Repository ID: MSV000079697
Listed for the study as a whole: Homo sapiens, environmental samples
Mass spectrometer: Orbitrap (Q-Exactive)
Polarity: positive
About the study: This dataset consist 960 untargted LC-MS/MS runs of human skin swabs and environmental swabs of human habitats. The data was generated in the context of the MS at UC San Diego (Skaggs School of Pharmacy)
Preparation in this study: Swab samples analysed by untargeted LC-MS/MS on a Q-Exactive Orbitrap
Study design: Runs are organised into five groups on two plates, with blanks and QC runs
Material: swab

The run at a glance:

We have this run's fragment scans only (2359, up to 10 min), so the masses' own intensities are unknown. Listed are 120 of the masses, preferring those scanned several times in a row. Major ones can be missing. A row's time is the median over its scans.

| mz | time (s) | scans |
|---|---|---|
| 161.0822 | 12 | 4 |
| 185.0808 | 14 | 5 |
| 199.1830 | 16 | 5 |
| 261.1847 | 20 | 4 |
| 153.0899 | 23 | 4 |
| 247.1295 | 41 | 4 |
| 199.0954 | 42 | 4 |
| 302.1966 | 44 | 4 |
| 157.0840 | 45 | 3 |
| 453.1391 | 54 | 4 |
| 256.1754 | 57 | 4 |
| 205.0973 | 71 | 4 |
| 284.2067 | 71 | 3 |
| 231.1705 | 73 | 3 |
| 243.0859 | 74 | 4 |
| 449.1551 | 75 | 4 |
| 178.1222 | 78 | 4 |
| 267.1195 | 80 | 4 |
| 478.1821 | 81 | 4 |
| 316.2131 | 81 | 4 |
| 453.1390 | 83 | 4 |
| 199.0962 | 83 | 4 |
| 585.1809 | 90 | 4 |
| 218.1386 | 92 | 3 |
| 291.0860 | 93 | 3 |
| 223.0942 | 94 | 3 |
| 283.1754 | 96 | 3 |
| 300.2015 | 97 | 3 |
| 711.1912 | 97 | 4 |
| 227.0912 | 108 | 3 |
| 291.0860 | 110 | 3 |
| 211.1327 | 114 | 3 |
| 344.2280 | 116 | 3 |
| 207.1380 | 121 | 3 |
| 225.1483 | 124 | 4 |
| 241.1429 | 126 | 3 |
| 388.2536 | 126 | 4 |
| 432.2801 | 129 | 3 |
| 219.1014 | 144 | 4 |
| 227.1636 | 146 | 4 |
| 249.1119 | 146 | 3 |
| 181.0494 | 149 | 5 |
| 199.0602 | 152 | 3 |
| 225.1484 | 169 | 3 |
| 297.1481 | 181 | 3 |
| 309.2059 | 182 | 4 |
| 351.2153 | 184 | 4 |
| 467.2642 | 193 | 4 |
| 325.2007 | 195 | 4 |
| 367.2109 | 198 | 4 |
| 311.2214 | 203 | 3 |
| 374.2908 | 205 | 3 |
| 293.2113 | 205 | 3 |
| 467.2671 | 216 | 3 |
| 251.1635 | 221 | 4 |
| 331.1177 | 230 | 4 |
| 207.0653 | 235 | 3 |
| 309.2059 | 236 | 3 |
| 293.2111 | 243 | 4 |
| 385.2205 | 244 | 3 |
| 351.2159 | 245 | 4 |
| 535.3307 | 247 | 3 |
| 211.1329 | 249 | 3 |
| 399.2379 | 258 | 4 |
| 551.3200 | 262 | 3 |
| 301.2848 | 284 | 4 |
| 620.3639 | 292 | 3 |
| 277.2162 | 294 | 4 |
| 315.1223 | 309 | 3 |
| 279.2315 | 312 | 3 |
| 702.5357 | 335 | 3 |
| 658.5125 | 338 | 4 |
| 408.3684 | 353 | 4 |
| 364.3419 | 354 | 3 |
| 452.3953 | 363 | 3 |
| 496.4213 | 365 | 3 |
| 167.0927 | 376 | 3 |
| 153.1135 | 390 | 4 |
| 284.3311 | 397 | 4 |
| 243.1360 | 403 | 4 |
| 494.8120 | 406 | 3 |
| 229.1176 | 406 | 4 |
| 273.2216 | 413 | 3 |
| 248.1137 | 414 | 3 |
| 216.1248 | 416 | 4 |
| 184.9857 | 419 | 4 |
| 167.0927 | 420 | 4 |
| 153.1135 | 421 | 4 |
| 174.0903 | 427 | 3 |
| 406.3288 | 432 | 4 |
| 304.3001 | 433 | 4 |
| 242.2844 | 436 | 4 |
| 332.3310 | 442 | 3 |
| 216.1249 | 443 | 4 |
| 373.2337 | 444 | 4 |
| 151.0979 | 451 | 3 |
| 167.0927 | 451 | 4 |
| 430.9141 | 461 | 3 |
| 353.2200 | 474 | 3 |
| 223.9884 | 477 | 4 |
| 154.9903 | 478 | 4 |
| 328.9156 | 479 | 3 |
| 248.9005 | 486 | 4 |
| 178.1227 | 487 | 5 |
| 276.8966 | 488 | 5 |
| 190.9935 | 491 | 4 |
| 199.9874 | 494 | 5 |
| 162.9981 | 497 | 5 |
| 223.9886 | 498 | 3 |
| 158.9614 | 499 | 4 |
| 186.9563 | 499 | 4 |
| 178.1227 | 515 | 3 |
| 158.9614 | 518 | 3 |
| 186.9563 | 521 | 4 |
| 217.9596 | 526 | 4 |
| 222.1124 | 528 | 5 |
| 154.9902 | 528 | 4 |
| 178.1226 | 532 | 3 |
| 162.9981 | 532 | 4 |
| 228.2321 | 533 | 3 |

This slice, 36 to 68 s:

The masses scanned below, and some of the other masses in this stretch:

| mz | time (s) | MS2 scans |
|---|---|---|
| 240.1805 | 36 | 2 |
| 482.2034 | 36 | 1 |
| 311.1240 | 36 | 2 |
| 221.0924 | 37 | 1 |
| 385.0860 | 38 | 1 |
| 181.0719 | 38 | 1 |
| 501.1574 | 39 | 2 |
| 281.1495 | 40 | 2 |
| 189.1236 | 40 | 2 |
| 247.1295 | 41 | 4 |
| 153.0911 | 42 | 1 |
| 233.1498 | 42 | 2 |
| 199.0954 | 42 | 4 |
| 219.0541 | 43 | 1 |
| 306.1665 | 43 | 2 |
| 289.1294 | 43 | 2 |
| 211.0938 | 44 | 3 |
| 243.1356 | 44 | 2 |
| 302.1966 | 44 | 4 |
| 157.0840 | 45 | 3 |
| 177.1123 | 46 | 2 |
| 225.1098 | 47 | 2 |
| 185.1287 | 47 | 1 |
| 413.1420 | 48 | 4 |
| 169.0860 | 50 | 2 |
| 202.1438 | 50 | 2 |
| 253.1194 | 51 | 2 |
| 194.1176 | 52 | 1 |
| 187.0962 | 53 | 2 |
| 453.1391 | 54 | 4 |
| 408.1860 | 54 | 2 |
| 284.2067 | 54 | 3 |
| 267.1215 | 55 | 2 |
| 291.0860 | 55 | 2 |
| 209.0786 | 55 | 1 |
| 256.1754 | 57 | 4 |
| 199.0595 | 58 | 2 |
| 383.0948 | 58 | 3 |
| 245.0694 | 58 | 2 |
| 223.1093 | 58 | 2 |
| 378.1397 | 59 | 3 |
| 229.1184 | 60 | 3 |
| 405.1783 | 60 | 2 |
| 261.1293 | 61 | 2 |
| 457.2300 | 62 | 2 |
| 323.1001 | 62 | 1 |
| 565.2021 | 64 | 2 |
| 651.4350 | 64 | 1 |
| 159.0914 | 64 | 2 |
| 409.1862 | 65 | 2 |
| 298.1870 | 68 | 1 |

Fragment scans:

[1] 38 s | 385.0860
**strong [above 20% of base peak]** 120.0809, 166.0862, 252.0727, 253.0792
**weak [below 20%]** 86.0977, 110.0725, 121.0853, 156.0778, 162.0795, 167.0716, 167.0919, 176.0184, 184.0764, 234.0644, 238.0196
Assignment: Candidate ion formulas, none certain: C15H17N2O10+, score 0.22. Low-mass fragments fit 120.0809 C8H10N+. Often a marker: 120.0809 (phenylalanine immonium); isomers are possible.

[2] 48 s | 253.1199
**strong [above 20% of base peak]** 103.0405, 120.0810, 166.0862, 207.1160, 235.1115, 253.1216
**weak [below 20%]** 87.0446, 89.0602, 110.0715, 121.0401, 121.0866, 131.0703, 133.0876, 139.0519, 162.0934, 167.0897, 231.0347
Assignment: Low-mass fragments fit 131.0703 C6H11O3+, 120.0810 C8H10N+, 89.0602 C4H9O2+, 87.0446 C4H7O2+. Often a marker: 120.0810 (phenylalanine immonium), 89.0602 (polyethylene glycol unit); isomers are possible.

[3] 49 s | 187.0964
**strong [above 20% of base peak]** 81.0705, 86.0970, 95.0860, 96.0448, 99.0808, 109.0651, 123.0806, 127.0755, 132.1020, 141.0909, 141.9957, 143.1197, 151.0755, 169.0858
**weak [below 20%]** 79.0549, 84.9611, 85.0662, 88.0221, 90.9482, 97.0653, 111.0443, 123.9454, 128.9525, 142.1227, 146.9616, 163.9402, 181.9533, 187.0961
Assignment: Neutral losses: H2O to 169.0858, 2 H2O to 151.0755, CH2O2 to 141.0909, C2H4O2 to 127.0755. Low-mass fragments fit 127.0755 C7H11O2+, 111.0443 C6H7O2+, 109.0651 C7H9O+, 99.0808 C6H11O+, 97.0653 C6H9O+, 95.0860 C7H11+, 81.0705 C6H9+, 79.0549 C6H7+.

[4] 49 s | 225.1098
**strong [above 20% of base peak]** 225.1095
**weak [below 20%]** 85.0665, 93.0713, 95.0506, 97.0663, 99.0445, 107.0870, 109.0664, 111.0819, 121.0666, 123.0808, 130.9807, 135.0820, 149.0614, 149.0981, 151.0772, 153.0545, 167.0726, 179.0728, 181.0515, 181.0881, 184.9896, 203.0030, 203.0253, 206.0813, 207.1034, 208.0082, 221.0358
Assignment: Ion formula probably C10H18NaO4+. A better scan would help confirm this.

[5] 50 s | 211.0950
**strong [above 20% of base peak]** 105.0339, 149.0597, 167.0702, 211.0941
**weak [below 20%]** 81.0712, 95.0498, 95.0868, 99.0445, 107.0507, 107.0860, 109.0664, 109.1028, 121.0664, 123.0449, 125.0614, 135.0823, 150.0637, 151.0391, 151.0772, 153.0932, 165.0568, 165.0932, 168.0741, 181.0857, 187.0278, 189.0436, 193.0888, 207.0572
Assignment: Ion formula probably C9H16NaO4+. A better scan would help confirm this.

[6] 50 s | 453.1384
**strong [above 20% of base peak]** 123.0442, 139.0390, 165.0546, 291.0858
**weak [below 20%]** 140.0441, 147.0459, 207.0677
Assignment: [M+H]+ of C21H24O11; a weak lead is Catechin 7-O-glucopyranoside, OCC1OC(Oc2cc(O)c3c(c2)OC(c2ccc(O)c(O)c2)C(O)C3)C(O)C(O)C1O or something close to it. (p = 0.50).
Assigned peaks: 291.0858 C15H15O6+ | 165.0546 C9H9O3+ | 139.0390 C7H7O3+ | 123.0442 C7H7O2+

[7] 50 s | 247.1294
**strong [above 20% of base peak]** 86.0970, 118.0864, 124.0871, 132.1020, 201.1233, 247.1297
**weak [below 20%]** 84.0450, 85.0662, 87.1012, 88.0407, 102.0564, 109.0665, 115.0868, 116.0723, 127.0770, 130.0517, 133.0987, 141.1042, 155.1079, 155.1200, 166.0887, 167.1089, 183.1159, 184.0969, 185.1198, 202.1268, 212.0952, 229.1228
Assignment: Ion C10H19N2O5+, likely [M+H]+ of C10H18N2O5; structure open. (p = 0.98).
Assigned peaks: 247.1297 C10H19N2O5+ (precursor) | 201.1233 C9H17N2O3+ | 184.0969 C9H14NO3+ | 132.1020 C6H14NO2+ | 118.0864 C5H12NO2+ | 115.0868 C5H11N2O+ | 86.0970 C5H12N+ | 84.0450 C4H6NO+

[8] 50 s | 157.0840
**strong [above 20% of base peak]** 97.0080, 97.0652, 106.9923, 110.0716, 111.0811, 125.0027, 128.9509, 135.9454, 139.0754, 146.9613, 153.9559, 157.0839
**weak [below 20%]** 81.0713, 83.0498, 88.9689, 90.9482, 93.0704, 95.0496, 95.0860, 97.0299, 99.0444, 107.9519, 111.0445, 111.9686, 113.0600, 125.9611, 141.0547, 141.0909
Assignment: Ion formula probably C6H14NaO3+. This spectrum alone may not be enough to confirm it. Some main peaks are unassigned, so the spectrum may be mixed.

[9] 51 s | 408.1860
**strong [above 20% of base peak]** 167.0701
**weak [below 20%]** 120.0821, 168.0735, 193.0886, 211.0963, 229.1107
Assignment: [M+NH4]+ of C17H26O10; a weak lead is COc1cc(CC(O)CO)cc(OC)c1OC1OC(CO)C(O)C(O)C1O or something close to it. (p = 0.53).
Assigned peaks: 211.0963 C11H15O4+ | 167.0701 C9H11O3+

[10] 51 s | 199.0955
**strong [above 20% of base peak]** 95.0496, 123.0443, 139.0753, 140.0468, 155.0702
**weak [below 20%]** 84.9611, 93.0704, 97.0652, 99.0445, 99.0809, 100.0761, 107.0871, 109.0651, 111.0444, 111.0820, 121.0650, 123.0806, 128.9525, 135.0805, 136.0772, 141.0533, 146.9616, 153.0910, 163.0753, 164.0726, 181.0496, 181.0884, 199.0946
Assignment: Ion C10H15O4+, likely [M+H]+ of C10H14O4; structure open. A better scan would help confirm this. (p = 0.74).
Assigned peaks: 199.0946 C10H15O4+ (precursor) | 163.0753 C10H11O2+ | 155.0702 C8H11O3+ | 153.0910 C9H13O2+ | 140.0468 C7H8O3+• | 139.0753 C8H11O2+ | 135.0805 C9H11O+ | 123.0443 C7H7O2+ | 121.0650 C8H9O+ | 111.0444 C6H7O2+ | 109.0651 C7H9O+ | 99.0809 C6H11O+ | 99.0445 C5H7O2+ | 97.0652 C6H9O+ | 95.0496 C6H7O+ | 93.0704 C7H9+

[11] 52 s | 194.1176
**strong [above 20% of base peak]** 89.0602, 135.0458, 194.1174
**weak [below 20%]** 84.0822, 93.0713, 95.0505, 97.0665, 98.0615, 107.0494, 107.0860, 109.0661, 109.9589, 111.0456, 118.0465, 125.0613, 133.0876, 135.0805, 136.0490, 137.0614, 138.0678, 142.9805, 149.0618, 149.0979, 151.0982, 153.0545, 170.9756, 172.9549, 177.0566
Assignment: Ion formula C11H16NO2+; adduct and structure open.

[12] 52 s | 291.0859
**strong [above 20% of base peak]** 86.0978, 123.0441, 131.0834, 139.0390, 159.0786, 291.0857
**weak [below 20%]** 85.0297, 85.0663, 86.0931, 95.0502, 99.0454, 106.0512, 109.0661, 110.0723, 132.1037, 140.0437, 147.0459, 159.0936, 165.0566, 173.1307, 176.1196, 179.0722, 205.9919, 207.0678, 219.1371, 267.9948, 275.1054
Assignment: Low-mass fragments fit 139.0390 C7H7O3+, 123.0441 C7H7O2+.

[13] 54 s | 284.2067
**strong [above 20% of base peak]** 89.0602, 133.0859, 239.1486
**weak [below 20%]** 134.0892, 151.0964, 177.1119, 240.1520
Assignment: [M+NH4]+ of C12H26O6; best candidate, uncertain: 3,6,9,12,15-Pentaoxaheptadecan-1-ol, CCOCCOCCOCCOCCOCCO. (p = 0.55).
Ranked candidates for C12H26O6 [M+NH4]+: 3,6,9,12,15-Pentaoxaheptadecan-1-ol, CCOCCOCCOCCOCCOCCO 0.55 | none of these 0.45
Assigned peaks: 239.1486 C10H23O6+ | 151.0964 C6H15O4+ | 133.0859 C6H13O3+ | 89.0602 C4H9O2+

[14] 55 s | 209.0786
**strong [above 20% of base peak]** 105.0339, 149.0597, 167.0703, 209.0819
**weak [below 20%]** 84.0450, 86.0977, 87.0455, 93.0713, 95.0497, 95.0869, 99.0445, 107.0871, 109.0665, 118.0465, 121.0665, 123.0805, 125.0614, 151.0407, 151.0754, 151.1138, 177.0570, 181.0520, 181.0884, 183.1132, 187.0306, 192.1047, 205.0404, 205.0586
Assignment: Low-mass fragments fit 99.0445 C5H7O2+, 95.0497 C6H7O+, 84.0450 C4H6NO+.

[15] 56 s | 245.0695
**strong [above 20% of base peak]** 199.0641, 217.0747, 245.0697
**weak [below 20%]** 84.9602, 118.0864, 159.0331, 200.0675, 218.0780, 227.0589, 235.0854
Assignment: Reads as metal adduct ion. (p = 0.85)

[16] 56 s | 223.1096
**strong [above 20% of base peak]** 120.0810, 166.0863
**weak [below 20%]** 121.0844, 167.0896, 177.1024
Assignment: [M+H]+ of C11H14N2O3; a weak lead is Glycyl-phenylalanine, NCC(=O)NC(Cc1ccccc1)C(=O)O or something close to it. (p = 0.52).
Ranked candidates for C11H14N2O3 [M+H]+: Glycyl-phenylalanine, NCC(=O)NC(Cc1ccccc1)C(=O)O 0.11 | none of these 0.89
Assigned peaks: 177.1024 C10H13N2O+ | 166.0863 C9H12NO2+ | 120.0810 C8H10N+

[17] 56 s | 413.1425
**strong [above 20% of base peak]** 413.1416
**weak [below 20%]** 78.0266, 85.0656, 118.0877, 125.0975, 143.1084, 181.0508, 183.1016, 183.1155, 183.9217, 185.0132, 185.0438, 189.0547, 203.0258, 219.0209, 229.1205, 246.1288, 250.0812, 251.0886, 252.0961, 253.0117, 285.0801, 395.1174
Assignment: Ion formula probably C17H26NaO10+. (p = 0.51).
Ranked candidates for C17H26O10 [M+Na]+: COc1cc(CC(O)CO)cc(OC)c1OC1OC(CO)C(O)C(O)C1O 0.15 | none of these 0.85
Assigned peaks: 413.1416 C17H26NaO10+ (precursor) | 251.0886 C11H16NaO5+ | 250.0812 C11H15NaO5+• | 229.1205 C13H18NaO2+ | 189.0547 C11H9O3+ | 185.0438 C8H9O5+ | 183.1016 C10H15O3+ | 85.0656 C5H9O+

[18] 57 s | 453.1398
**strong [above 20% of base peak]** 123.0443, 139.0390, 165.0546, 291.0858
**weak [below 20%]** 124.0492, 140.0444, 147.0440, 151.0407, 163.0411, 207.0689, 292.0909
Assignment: [M+H]+ of C21H24O11; a weak lead is Catechin 7-O-glucopyranoside, OCC1OC(Oc2cc(O)c3c(c2)OC(c2ccc(O)c(O)c2)C(O)C3)C(O)C(O)C1O or something close to it. (p = 0.50). Likely class: Flavonoids.
Assigned peaks: 291.0858 C15H15O6+ | 165.0546 C9H9O3+ | 147.0440 C9H7O2+ | 139.0390 C7H7O3+ | 123.0443 C7H7O2+

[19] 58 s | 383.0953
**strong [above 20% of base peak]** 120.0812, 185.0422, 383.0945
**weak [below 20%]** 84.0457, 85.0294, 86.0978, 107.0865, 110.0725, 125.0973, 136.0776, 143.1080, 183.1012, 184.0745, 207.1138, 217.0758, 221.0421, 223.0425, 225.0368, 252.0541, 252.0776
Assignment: Neutral losses: C6H10O5 to 221.0421. Low-mass fragments fit 120.0812 C8H10N+. Often a marker: 120.0812 (phenylalanine immonium); isomers are possible.

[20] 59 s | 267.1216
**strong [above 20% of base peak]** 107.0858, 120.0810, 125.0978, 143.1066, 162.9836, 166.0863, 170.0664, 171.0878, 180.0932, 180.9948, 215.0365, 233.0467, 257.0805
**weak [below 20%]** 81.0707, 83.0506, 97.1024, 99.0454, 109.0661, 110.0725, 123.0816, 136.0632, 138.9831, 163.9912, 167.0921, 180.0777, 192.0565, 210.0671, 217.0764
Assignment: Low-mass fragments fit 171.0878 C6H11N4O2+, 120.0810 C8H10N+, 107.0858 C8H11+, 81.0707 C6H9+. Often a marker: 120.0810 (phenylalanine immonium); isomers are possible.

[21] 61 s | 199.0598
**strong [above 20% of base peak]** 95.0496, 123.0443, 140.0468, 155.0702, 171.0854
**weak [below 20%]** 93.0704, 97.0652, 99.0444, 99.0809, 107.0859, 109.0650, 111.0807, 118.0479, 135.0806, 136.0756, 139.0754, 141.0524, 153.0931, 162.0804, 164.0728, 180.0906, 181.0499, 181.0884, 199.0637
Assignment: [M+H]+ of C9H10O5; a weak lead is Syringic acid, COc1cc(C(=O)O)cc(OC)c1O or something close to it. (p = 0.53). Likely class: Benzene and substituted derivatives.
Ranked candidates for C9H10O5 [M+H]+: Syringic acid, COc1cc(C(=O)O)cc(OC)c1O 0.33 | 3-Hydroxy-4,5-dimethoxybenzoic acid, COc1cc(C(=O)O)cc(O)c1OC 0.16 | none of these 0.51
Assigned peaks: 181.0499 C9H9O4+ | 155.0702 C8H11O3+ | 140.0468 C7H8O3+• | 123.0443 C7H7O2+ | 111.0807 C7H11O+ | 109.0650 C7H9O+ | 99.0809 C6H11O+ | 99.0444 C5H7O2+ | 97.0652 C6H9O+ | 95.0496 C6H7O+ | 93.0704 C7H9+

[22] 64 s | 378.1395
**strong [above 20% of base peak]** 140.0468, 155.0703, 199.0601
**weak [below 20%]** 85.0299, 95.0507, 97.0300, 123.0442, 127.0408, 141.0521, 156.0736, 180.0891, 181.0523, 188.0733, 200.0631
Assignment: Glucosyringic acid, COc1cc(C(=O)O)cc(OC)c1OC1OC(CO)C(O)C(O)C1O or a close isomer (C15H20O10, [M+NH4]+). (p = 0.94).
Ranked candidates for C15H20O10 [M+NH4]+: Glucosyringic acid, COc1cc(C(=O)O)cc(OC)c1OC1OC(CO)C(O)C(O)C1O 0.40 | Benzoic acid + 1O, 2MeO, O-Hex, COc1cc(C(=O)OC2OC(CO)C(O)C(O)C2O)cc(OC)c1O 0.12 | none of these 0.48
Assigned peaks: 199.0601 C9H11O5+ | 155.0703 C8H11O3+ | 140.0468 C7H8O3+• | 123.0442 C7H7O2+

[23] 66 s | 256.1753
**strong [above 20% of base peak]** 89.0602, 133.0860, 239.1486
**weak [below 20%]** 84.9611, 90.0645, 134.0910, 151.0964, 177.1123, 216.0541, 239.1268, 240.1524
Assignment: [M+NH4]+ of C10H22O6, probably pentaethylene glycol, OCCOCCOCCOCCOCCO. (p = 0.89). Likely class: Organooxygen compounds.
Ranked candidates for C10H22O6 [M+NH4]+: pentaethylene glycol, OCCOCCOCCOCCOCCO 0.89 | none of these 0.11
Assigned peaks: 239.1486 C10H23O6+ | 177.1123 C8H17O4+ (*CCOCCOCCOCCO) | 151.0964 C6H15O4+ (*OCCOCCOCCO) | 133.0860 C6H13O3+ (*CCOCCOCCO) | 89.0602 C4H9O2+ (*CCOCCO)

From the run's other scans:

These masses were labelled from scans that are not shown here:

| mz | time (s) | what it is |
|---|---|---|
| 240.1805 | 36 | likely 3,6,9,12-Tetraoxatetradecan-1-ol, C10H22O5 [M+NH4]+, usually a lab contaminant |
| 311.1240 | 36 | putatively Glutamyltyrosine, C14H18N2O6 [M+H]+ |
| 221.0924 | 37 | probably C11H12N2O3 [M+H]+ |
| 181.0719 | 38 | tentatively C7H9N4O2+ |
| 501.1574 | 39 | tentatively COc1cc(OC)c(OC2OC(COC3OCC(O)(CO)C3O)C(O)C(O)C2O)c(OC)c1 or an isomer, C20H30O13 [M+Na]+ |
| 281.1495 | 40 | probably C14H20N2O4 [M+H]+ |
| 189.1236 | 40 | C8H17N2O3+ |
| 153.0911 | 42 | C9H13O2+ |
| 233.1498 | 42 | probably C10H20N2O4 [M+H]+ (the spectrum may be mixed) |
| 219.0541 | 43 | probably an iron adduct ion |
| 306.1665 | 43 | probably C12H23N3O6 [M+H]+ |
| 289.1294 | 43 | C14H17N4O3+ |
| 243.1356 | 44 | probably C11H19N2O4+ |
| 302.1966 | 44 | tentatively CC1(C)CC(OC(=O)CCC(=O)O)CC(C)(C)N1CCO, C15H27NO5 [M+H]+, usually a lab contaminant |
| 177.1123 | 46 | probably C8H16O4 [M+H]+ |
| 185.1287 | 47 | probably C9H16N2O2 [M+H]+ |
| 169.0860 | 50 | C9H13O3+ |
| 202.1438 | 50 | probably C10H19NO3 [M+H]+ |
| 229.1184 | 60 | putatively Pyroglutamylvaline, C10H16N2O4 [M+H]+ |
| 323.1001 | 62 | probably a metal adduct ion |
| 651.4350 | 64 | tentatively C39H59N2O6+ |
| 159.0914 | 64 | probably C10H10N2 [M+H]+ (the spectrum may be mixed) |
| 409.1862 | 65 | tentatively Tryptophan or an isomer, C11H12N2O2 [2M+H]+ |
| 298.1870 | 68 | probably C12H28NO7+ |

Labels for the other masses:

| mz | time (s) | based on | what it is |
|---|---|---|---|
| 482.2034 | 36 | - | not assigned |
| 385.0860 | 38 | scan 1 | not assigned |
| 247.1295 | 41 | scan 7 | probably C10H18N2O5 [M+H]+ |
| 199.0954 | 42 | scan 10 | probably C10H14O4 [M+H]+ |
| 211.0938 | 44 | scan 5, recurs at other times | tentatively C9H16NaO4+ (perhaps background, or a peak's tail) |
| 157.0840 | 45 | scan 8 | tentatively C6H14NaO3+ (the spectrum may be mixed) |
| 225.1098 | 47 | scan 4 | tentatively C10H18NaO4+ |
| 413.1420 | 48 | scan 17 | tentatively C17H26NaO10+ |
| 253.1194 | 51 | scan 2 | not assigned |
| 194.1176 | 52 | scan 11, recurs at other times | probably C11H16NO2+ (perhaps background, or a peak's tail) |
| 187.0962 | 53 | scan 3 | not assigned |
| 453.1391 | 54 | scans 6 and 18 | tentatively Catechin 7-O-glucopyranoside or an isomer, C21H24O11 [M+H]+ |
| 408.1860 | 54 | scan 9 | tentatively COc1cc(CC(O)CO)cc(OC)c1OC1OC(CO)C(O)C(O)C1O or an isomer, C17H26O10 [M+NH4]+ |
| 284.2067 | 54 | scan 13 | tentatively 3,6,9,12,15-Pentaoxaheptadecan-1-ol, C12H26O6 [M+NH4]+, usually a lab contaminant |
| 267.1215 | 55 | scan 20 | not assigned |
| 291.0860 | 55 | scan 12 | not assigned |
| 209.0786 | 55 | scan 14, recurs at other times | not assigned (perhaps background, or a peak's tail) |
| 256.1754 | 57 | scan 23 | likely pentaethylene glycol, C10H22O6 [M+NH4]+, usually a lab contaminant |
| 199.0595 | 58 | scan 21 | tentatively Syringic acid or an isomer, C9H10O5 [M+H]+ |
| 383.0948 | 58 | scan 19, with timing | probably [M+Na]+ of the molecule that gives 378.1397 (Glucosyringic acid or an isomer) |
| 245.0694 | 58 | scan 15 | probably a metal adduct ion |
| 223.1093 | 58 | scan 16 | tentatively Glycyl-phenylalanine or an isomer, C11H14N2O3 [M+H]+ |
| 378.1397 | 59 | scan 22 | Glucosyringic acid or an isomer, C15H20O10 [M+NH4]+ |
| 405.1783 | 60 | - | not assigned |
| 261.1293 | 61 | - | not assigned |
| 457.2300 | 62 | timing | probably [2M+H]+ of the molecule that gives 229.1184 (putatively Pyroglutamylvaline) |
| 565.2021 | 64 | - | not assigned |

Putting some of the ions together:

- At 59 s, 2 masses probably come from one molecule, Glucosyringic acid or an isomer (C15H20O10): 378.1397 [M+NH4]+ and 383.0948 [M+Na]+.
- At 60 s, 2 masses probably come from one molecule, putatively Pyroglutamylvaline (C10H16N2O4): 229.1184 [M+H]+ and 457.2300 [2M+H]+.